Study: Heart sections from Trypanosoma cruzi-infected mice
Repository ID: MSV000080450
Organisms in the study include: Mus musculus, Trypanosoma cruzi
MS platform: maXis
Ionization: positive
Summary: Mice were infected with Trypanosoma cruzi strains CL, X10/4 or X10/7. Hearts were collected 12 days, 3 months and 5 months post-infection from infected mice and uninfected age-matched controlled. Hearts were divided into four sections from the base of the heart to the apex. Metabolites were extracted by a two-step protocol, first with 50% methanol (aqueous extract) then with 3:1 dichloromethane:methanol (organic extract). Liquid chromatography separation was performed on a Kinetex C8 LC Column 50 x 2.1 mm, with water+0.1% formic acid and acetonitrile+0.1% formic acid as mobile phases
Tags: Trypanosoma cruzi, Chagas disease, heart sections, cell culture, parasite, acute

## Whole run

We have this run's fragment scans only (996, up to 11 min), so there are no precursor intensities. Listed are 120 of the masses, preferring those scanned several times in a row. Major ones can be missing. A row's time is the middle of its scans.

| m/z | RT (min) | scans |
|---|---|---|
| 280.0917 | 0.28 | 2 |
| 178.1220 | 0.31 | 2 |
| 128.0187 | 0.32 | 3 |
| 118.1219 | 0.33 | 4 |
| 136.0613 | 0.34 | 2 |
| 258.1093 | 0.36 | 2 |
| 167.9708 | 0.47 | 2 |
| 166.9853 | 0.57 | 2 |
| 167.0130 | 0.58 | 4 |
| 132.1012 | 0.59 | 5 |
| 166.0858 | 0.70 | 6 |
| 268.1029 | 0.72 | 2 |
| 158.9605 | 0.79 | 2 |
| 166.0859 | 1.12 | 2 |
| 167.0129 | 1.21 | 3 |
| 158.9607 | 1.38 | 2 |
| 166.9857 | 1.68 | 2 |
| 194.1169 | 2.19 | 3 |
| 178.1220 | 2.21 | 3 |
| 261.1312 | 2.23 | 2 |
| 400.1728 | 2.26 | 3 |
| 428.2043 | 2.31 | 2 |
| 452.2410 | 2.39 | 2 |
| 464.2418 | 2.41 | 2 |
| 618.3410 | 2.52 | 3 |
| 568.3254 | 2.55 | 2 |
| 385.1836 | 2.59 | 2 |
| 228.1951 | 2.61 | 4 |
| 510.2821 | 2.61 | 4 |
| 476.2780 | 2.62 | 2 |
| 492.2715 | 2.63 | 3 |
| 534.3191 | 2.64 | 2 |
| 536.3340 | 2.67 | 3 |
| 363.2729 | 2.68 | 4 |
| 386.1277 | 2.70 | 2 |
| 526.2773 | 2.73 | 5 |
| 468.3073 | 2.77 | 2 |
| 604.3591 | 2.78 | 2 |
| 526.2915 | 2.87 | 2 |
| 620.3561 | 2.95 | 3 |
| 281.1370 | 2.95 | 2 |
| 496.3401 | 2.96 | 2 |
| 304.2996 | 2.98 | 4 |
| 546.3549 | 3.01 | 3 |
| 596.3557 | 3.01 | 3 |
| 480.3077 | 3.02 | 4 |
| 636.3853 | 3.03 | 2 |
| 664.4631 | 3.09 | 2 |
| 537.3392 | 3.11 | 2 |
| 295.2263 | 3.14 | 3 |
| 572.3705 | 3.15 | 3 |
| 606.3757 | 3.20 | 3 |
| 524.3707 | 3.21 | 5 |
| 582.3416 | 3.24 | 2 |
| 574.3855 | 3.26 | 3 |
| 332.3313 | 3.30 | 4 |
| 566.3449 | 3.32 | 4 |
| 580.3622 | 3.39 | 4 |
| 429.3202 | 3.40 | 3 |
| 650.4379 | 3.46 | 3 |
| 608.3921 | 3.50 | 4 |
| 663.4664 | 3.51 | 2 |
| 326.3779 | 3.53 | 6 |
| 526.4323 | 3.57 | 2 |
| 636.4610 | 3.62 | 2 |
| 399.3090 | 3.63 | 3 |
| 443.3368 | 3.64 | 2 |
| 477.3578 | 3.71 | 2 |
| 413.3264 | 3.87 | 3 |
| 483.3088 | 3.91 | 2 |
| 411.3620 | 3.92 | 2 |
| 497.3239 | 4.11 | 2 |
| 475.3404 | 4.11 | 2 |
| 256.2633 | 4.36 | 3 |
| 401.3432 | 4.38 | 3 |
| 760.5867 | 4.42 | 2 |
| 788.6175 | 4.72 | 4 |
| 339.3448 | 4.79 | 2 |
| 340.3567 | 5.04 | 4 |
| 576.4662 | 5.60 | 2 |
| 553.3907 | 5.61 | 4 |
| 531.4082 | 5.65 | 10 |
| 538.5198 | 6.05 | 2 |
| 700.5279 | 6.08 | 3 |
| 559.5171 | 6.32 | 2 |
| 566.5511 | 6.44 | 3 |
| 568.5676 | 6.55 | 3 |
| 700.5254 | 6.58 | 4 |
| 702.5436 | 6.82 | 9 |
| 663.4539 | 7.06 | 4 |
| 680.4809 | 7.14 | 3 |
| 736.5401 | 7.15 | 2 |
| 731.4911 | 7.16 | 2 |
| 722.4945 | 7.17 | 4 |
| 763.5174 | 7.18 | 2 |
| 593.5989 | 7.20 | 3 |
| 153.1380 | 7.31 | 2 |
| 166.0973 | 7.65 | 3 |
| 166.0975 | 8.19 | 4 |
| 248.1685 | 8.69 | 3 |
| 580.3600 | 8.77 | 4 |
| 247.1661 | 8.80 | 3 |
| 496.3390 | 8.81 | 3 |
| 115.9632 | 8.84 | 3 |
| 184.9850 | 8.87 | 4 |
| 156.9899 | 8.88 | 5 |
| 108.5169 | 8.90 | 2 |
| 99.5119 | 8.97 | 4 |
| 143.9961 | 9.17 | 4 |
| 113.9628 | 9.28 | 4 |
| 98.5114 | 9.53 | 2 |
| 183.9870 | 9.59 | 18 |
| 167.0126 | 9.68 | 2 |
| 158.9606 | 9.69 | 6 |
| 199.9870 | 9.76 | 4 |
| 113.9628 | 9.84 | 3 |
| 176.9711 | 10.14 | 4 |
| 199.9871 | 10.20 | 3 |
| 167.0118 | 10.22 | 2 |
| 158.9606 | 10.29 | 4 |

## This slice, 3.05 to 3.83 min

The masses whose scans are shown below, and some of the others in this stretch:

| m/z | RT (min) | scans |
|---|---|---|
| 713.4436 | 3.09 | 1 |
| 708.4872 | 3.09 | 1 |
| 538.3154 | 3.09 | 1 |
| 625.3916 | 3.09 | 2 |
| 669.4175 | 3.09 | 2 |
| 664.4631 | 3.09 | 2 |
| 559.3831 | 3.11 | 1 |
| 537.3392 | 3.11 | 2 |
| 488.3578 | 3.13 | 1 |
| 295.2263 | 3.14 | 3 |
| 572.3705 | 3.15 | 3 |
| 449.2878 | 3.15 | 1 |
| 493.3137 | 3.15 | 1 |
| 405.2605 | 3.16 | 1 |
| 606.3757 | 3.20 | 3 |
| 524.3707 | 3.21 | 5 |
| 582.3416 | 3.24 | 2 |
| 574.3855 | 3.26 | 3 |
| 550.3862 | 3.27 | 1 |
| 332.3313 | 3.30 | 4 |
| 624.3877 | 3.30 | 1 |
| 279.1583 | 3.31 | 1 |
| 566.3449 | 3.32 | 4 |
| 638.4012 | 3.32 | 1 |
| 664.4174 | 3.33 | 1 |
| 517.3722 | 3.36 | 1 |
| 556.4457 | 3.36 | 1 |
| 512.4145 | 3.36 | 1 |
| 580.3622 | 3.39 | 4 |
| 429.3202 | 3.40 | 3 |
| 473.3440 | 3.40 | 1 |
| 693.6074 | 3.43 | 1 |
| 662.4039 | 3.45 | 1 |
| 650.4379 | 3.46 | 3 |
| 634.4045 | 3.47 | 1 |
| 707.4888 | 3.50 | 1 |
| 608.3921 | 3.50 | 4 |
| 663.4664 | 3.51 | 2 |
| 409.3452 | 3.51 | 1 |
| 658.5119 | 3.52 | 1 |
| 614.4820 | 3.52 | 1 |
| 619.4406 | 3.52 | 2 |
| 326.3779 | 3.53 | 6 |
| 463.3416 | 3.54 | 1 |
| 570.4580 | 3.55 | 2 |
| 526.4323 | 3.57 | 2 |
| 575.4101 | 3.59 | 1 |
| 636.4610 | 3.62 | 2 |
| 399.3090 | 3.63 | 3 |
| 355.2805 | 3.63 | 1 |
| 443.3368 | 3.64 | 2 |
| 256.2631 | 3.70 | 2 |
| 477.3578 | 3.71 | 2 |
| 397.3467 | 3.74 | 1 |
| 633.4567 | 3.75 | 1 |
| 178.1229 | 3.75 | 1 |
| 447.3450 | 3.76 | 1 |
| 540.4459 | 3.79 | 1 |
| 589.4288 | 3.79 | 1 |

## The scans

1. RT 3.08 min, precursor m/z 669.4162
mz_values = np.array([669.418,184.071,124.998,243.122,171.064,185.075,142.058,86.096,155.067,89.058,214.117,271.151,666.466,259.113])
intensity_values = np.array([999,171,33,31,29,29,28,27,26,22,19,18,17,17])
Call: Fragments with one fitting formula: 89.058 C4H9O2+, 86.096 C5H12N+.

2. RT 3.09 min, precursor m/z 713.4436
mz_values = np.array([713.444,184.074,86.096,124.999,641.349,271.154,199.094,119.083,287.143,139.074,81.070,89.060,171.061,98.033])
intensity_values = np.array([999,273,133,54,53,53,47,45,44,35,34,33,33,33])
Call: Fragments with one fitting formula: 98.033 C3H4N3O+, 89.060 C4H9O2+, 86.096 C5H12N+, 81.070 C6H9+.

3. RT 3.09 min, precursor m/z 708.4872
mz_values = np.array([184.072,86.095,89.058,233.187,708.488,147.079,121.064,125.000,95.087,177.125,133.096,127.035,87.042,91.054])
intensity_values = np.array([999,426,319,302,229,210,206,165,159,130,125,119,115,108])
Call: Fragments with one fitting formula: 91.054 C7H7+, 89.058 C4H9O2+, 87.042 C4H7O2+, 86.095 C5H12N+. Often a marker: 89.058 (polyethylene glycol unit); isomers are possible.

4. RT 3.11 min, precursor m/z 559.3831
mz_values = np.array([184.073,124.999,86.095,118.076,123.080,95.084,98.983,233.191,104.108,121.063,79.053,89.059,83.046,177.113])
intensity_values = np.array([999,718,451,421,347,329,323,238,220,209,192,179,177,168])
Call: Fragments with one fitting formula: 89.059 C4H9O2+, 86.095 C5H12N+. Often a marker: 89.059 (polyethylene glycol unit); isomers are possible.

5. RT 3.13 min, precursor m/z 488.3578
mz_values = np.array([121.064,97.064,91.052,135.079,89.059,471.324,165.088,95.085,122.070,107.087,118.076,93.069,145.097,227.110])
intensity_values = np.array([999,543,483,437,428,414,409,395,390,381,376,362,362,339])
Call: Precursor loses NH3 to 471.324. Fragments with one fitting formula: 89.059 C4H9O2+. Often a marker: 89.059 (polyethylene glycol unit); isomers are possible.

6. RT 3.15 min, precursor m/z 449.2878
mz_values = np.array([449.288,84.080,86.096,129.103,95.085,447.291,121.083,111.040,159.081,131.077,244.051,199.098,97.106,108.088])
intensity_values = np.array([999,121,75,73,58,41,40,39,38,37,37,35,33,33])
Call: Fragments with one fitting formula: 121.083 C5H13O3+, 86.096 C5H12N+, 84.080 C5H10N+. Often a marker: 86.096 (leucine or isoleucine immonium), 84.080 (lysine or pipecolate immonium); isomers are possible.

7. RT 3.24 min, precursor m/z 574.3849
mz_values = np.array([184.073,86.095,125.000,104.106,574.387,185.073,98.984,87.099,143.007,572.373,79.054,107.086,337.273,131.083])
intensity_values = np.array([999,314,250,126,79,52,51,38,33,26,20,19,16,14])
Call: [M+H]+ of LPC 22:3, C30H56NO7P (rule-based lipid annotation).
Peak formulas, by exact mass: 86.095 C5H12N+ | 98.984 H4O4P+ | 104.106 C5H14NO+ | 574.387 C30H57NO7P+ (precursor)

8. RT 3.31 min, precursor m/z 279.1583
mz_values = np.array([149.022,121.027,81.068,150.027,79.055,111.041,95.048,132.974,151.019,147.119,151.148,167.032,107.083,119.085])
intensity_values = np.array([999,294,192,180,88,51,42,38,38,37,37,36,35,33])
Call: C16H23O4+; most likely C16H22O4 as [M+H]+. No structure assigned. Likely class: Benzene and substituted derivatives.
Peak formulas, by exact mass: 81.068 C6H9+ | 95.048 C6H7O+ | 121.027 C7H5O2+ | 149.022 C8H5O3+

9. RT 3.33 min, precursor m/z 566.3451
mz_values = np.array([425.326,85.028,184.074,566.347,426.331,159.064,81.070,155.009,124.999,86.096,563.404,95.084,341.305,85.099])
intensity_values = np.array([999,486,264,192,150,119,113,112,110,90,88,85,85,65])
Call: Composition C27H53NO9P+; not identified further. Likely class: Glycerophospholipids.
Peak formulas, by exact mass: 81.070 C6H9+ | 85.028 C4H5O2+ | 86.096 C5H12N+ | 95.084 C7H11+ | 155.009 C3H8O5P+ | 159.064 C7H11O4+ | 425.326 C25H45O5+ | 566.347 C27H53NO9P+ (precursor)

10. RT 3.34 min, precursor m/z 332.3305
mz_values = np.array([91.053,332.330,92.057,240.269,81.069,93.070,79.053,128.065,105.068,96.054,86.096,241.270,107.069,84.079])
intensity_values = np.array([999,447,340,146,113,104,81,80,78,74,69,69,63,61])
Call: Composition C23H42N+; not identified further. Likely class: Benzene and substituted derivatives.
Peak formulas, by exact mass: 79.053 C6H7+ | 81.069 C6H9+ | 84.079 C5H10N+ | 86.096 C5H12N+ | 91.053 C7H7+ | 93.070 C7H9+ | 105.068 C8H9+ | 332.330 C23H42N+ (precursor)

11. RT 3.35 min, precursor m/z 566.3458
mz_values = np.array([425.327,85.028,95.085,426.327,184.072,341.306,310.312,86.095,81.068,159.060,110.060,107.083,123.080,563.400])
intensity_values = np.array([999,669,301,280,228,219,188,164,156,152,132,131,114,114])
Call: Composition C27H53NO9P+; not identified further. Likely class: Glycerophospholipids.
Peak formulas, by exact mass: 81.068 C6H9+ | 85.028 C4H5O2+ | 86.095 C5H12N+ | 95.085 C7H11+ | 110.060 C6H8NO+ | 123.080 C8H11O+ | 425.327 C25H45O5+ | 426.327 C21H49NO5P+

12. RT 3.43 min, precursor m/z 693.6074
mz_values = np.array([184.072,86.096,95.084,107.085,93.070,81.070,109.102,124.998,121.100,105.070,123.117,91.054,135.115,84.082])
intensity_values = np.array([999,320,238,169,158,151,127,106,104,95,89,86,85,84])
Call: Fragments with one fitting formula: 123.117 C9H15+, 107.085 C8H11+, 105.070 C8H9+, 93.070 C7H9+, 91.054 C7H7+, 86.096 C5H12N+, 84.082 C5H10N+, 81.070 C6H9+.

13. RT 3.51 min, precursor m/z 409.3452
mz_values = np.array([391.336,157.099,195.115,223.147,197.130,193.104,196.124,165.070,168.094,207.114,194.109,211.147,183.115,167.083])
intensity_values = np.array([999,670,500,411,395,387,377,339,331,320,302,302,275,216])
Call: Formula candidates: C29H45O+, score 0.89. Assuming C29H45O+: fragment formulas: 391.336 C29H43+, 223.147 C17H19+, 211.147 C16H19+, 207.114 C16H15+, 197.130 C15H17+, 195.115 C15H15+, 183.115 C14H15+, 167.083 C13H11+, 165.070 C13H9+, 157.099 C12H13+.

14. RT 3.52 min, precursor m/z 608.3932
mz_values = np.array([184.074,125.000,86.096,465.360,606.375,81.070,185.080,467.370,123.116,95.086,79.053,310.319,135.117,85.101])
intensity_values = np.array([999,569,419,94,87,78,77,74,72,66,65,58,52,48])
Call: Level 3: related to LPC 20:1 or its isomer PC O-20:1, with +C2H2O2 (+58.0055 Da). (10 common, 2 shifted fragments) So [M+H]+ of C30H58NO9P. The link is tentative.
Peak formulas, by exact mass: 79.053 C6H7+ | 81.070 C6H9+ | 86.096 C5H12N+ | 95.086 C7H11+ | 185.080 C9H13O4+

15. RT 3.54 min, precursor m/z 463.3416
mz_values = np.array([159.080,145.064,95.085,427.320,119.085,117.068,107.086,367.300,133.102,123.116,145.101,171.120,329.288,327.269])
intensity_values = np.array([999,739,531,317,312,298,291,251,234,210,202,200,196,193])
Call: Ion formula probably C28H47O5+.
Peak formulas, by exact mass: 95.085 C7H11+ | 107.086 C8H11+ | 117.068 C9H9+ | 119.085 C9H11+ | 123.116 C9H15+ | 145.064 C10H9O+ | 145.101 C11H13+ | 159.080 C11H11O+ | 367.300 C26H39O+ | 427.320 C28H43O3+ loss of 2 H2O

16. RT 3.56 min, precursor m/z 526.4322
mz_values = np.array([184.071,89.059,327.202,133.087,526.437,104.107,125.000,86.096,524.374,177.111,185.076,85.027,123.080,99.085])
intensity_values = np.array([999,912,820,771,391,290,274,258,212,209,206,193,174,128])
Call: Fragments with one fitting formula: 104.107 C5H14NO+, 89.059 C4H9O2+, 86.096 C5H12N+. Often a marker: 104.107 (choline), 89.059 (polyethylene glycol unit); isomers are possible.

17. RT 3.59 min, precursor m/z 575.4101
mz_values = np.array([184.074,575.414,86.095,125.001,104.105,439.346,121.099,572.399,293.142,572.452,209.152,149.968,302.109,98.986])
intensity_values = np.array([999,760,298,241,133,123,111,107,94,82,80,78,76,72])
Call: Fragments with one fitting formula: 104.105 C5H14NO+, 86.095 C5H12N+.

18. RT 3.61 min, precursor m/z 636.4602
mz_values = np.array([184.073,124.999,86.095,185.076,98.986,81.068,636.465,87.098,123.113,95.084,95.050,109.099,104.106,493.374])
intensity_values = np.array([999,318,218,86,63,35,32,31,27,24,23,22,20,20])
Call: phosphatidylcholine; PC 25:0; C33H66NO8P; [M+H]+. Sum composition; the individual chains are not resolved.
Peak formulas, by exact mass: 86.095 C5H12N+

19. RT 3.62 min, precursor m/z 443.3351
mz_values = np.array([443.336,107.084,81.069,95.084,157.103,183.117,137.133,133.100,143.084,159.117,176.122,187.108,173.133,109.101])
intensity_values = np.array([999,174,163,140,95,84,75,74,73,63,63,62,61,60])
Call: Fragments with one fitting formula: 137.133 C10H17+, 109.101 C8H13+.

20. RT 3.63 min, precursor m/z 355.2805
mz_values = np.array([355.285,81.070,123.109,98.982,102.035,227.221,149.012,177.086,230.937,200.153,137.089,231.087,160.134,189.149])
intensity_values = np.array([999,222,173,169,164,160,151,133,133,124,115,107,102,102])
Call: Composition C21H39O4+; not identified further. A better scan would help confirm this.

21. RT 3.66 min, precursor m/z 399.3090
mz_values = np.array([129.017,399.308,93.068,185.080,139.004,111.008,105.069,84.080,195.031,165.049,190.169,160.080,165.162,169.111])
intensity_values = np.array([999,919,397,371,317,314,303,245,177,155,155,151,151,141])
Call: Fragments with one fitting formula: 105.069 C8H9+, 84.080 C5H10N+. Often a marker: 84.080 (lysine or pipecolate immonium); isomers are possible.

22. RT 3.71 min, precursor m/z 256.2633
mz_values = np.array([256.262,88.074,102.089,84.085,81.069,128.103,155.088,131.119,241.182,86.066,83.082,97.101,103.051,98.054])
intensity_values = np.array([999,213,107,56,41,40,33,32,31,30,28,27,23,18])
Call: C16H34NO+; most likely C16H33NO as [M+H]+. No structure assigned.
Ranked candidates for C16H33NO [M+H]+: Palmitamide, CCCCCCCCCCCCCCCC(N)=O 0.13 | other 0.87
Peak formulas, by exact mass: 81.069 C6H9+ | 88.074 C4H10NO+ | 97.101 C7H13+ | 102.089 C5H12NO+ | 256.262 C16H34NO+ (precursor)

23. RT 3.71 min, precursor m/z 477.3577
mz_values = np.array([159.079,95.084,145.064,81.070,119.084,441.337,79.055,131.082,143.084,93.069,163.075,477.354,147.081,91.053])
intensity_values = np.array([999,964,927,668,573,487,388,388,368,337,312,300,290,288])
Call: Formula candidates: C29H49O5+, score 0.90. Assuming C29H49O5+: peaks explained: 441.337 C29H45O3+, 163.075 C10H11O2+, 159.079 C11H11O+, 147.081 C10H11O+, 145.064 C10H9O+, 143.084 C11H11+, 119.084 C9H11+, 95.084 C7H11+, 93.069 C7H9+, 91.053 C7H7+, 81.070 C6H9+, 79.055 C6H7+.

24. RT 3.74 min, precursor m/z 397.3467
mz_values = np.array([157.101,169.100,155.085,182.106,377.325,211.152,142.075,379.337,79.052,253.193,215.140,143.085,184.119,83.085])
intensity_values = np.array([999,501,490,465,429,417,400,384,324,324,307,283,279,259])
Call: Ion formula probably C28H45O+.
Ranked candidates for C28H44O [M+H]+: Cc1c2c(cc3c1CCC1(C)C3CCC1C(C)CCC(C)C(C)C)CC(O)CC2 0.20 | Ergosterol, CC(C)C(C)C=CC(C)C1CCC2C3=CC=C4CC(O)CCC4(C)C3CCC21C 0.11 | CC(C)C(C)CCC(C)C1CCC2C3=CC=C4CC(O)CCC4(C)C3=CCC21C 0.09 | other 0.60
Peak formulas, by exact mass: 79.052 C6H7+ | 83.085 C6H11+ | 143.085 C11H11+ | 155.085 C12H11+ | 157.101 C12H13+ | 169.100 C13H13+ | 215.140 C15H19O+ | 253.193 C19H25+ | 379.337 C28H43+ loss of H2O

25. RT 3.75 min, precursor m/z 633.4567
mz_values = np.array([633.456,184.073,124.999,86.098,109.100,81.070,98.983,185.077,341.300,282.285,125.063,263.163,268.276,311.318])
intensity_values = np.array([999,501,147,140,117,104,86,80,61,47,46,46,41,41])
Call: A weak lead: LPC 25:3 or its isomer PC O-25:3, C33H62NO7P, [M+NH4]+. A better scan would help confirm this.
Peak formulas, by exact mass: 81.070 C6H9+ | 98.983 H4O4P+ | 109.100 C8H13+ | 341.300 C21H41O3+ | 633.456 C33H66N2O7P+ (precursor)

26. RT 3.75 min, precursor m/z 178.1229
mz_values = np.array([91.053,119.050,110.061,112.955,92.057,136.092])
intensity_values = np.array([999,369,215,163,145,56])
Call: Ion formula probably C11H16NO+. A better scan would help confirm this.
Peak formulas, by exact mass: 91.053 C7H7+ loss of C4H9NO | 110.061 C6H8NO+ loss of C5H8

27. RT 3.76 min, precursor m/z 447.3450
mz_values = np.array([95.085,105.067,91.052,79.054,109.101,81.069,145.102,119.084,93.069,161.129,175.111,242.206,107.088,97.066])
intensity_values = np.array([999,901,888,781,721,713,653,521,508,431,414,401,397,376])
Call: Fragments with one fitting formula: 109.101 C8H13+, 97.066 C6H9O+, 95.085 C7H11+.

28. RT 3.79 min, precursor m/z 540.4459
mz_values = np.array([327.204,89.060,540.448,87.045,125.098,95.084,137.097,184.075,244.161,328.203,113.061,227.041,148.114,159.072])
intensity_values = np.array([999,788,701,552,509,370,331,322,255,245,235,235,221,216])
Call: Fragments with one fitting formula: 89.060 C4H9O2+. Often a marker: 89.060 (polyethylene glycol unit); isomers are possible.

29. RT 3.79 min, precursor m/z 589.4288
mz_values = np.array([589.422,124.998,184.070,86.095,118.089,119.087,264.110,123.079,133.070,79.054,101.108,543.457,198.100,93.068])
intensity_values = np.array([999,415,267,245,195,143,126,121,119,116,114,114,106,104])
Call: Fragments with one fitting formula: 101.108 C5H13N2+, 86.095 C5H12N+, 79.054 C6H7+. Often a marker: 86.095 (leucine or isoleucine immonium); isomers are possible.

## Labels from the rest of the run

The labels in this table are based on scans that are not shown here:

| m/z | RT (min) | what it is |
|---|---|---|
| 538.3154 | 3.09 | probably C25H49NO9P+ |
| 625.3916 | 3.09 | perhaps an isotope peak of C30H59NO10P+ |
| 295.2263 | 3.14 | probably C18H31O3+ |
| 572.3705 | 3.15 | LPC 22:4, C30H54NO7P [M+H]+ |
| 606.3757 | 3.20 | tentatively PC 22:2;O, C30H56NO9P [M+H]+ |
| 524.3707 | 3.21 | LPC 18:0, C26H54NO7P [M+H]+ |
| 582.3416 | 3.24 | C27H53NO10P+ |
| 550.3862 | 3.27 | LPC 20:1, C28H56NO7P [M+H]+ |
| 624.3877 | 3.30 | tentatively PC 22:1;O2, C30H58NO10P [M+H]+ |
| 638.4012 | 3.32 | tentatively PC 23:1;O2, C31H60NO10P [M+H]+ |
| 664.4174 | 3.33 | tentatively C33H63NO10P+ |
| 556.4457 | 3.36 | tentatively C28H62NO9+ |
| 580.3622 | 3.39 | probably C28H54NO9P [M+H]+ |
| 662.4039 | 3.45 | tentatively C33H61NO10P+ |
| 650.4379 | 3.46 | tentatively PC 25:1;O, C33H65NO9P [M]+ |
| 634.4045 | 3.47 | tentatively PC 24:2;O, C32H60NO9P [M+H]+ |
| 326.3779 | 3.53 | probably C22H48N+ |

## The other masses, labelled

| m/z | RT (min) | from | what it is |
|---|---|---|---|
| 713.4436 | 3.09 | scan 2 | unknown |
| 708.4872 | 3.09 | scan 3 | unknown |
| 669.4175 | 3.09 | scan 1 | unknown |
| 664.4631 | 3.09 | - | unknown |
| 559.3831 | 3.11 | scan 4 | unknown |
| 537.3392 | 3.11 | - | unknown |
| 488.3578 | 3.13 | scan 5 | unknown |
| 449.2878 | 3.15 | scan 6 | unknown |
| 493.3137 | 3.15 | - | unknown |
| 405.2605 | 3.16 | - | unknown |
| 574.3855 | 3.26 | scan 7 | LPC 22:3, C30H56NO7P [M+H]+ |
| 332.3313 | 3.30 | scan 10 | C23H42N+ |
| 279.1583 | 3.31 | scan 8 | probably C16H22O4 [M+H]+ |
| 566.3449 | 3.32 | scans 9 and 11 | C27H53NO9P+ |
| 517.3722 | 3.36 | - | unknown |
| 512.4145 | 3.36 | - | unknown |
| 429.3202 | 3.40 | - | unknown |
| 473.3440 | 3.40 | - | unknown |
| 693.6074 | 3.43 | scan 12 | unknown |
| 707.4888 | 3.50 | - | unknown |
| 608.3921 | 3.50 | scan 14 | probably C30H58NO9P [M+H]+ |
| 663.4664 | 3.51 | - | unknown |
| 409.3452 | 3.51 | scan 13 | unknown |
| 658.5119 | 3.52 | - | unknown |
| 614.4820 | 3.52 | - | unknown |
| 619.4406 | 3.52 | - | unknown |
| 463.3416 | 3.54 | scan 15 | tentatively C28H47O5+ |
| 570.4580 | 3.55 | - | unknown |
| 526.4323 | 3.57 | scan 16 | unknown |
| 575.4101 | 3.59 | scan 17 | unknown |
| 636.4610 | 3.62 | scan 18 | PC 25:0, C33H66NO8P [M+H]+ |
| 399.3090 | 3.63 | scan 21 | unknown |
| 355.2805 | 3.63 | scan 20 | probably C21H39O4+ |
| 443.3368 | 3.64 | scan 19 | unknown |
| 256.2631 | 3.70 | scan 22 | probably C16H33NO [M+H]+ |
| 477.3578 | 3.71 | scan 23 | unknown |
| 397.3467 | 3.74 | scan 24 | tentatively C28H45O+ |
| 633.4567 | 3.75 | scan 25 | tentatively LPC 25:3 or its isomer PC O-25:3, C33H62NO7P [M+NH4]+ |
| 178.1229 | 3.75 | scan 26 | tentatively C11H16NO+ |
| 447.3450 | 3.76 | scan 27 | unknown |
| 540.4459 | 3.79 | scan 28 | unknown |
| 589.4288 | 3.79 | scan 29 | unknown |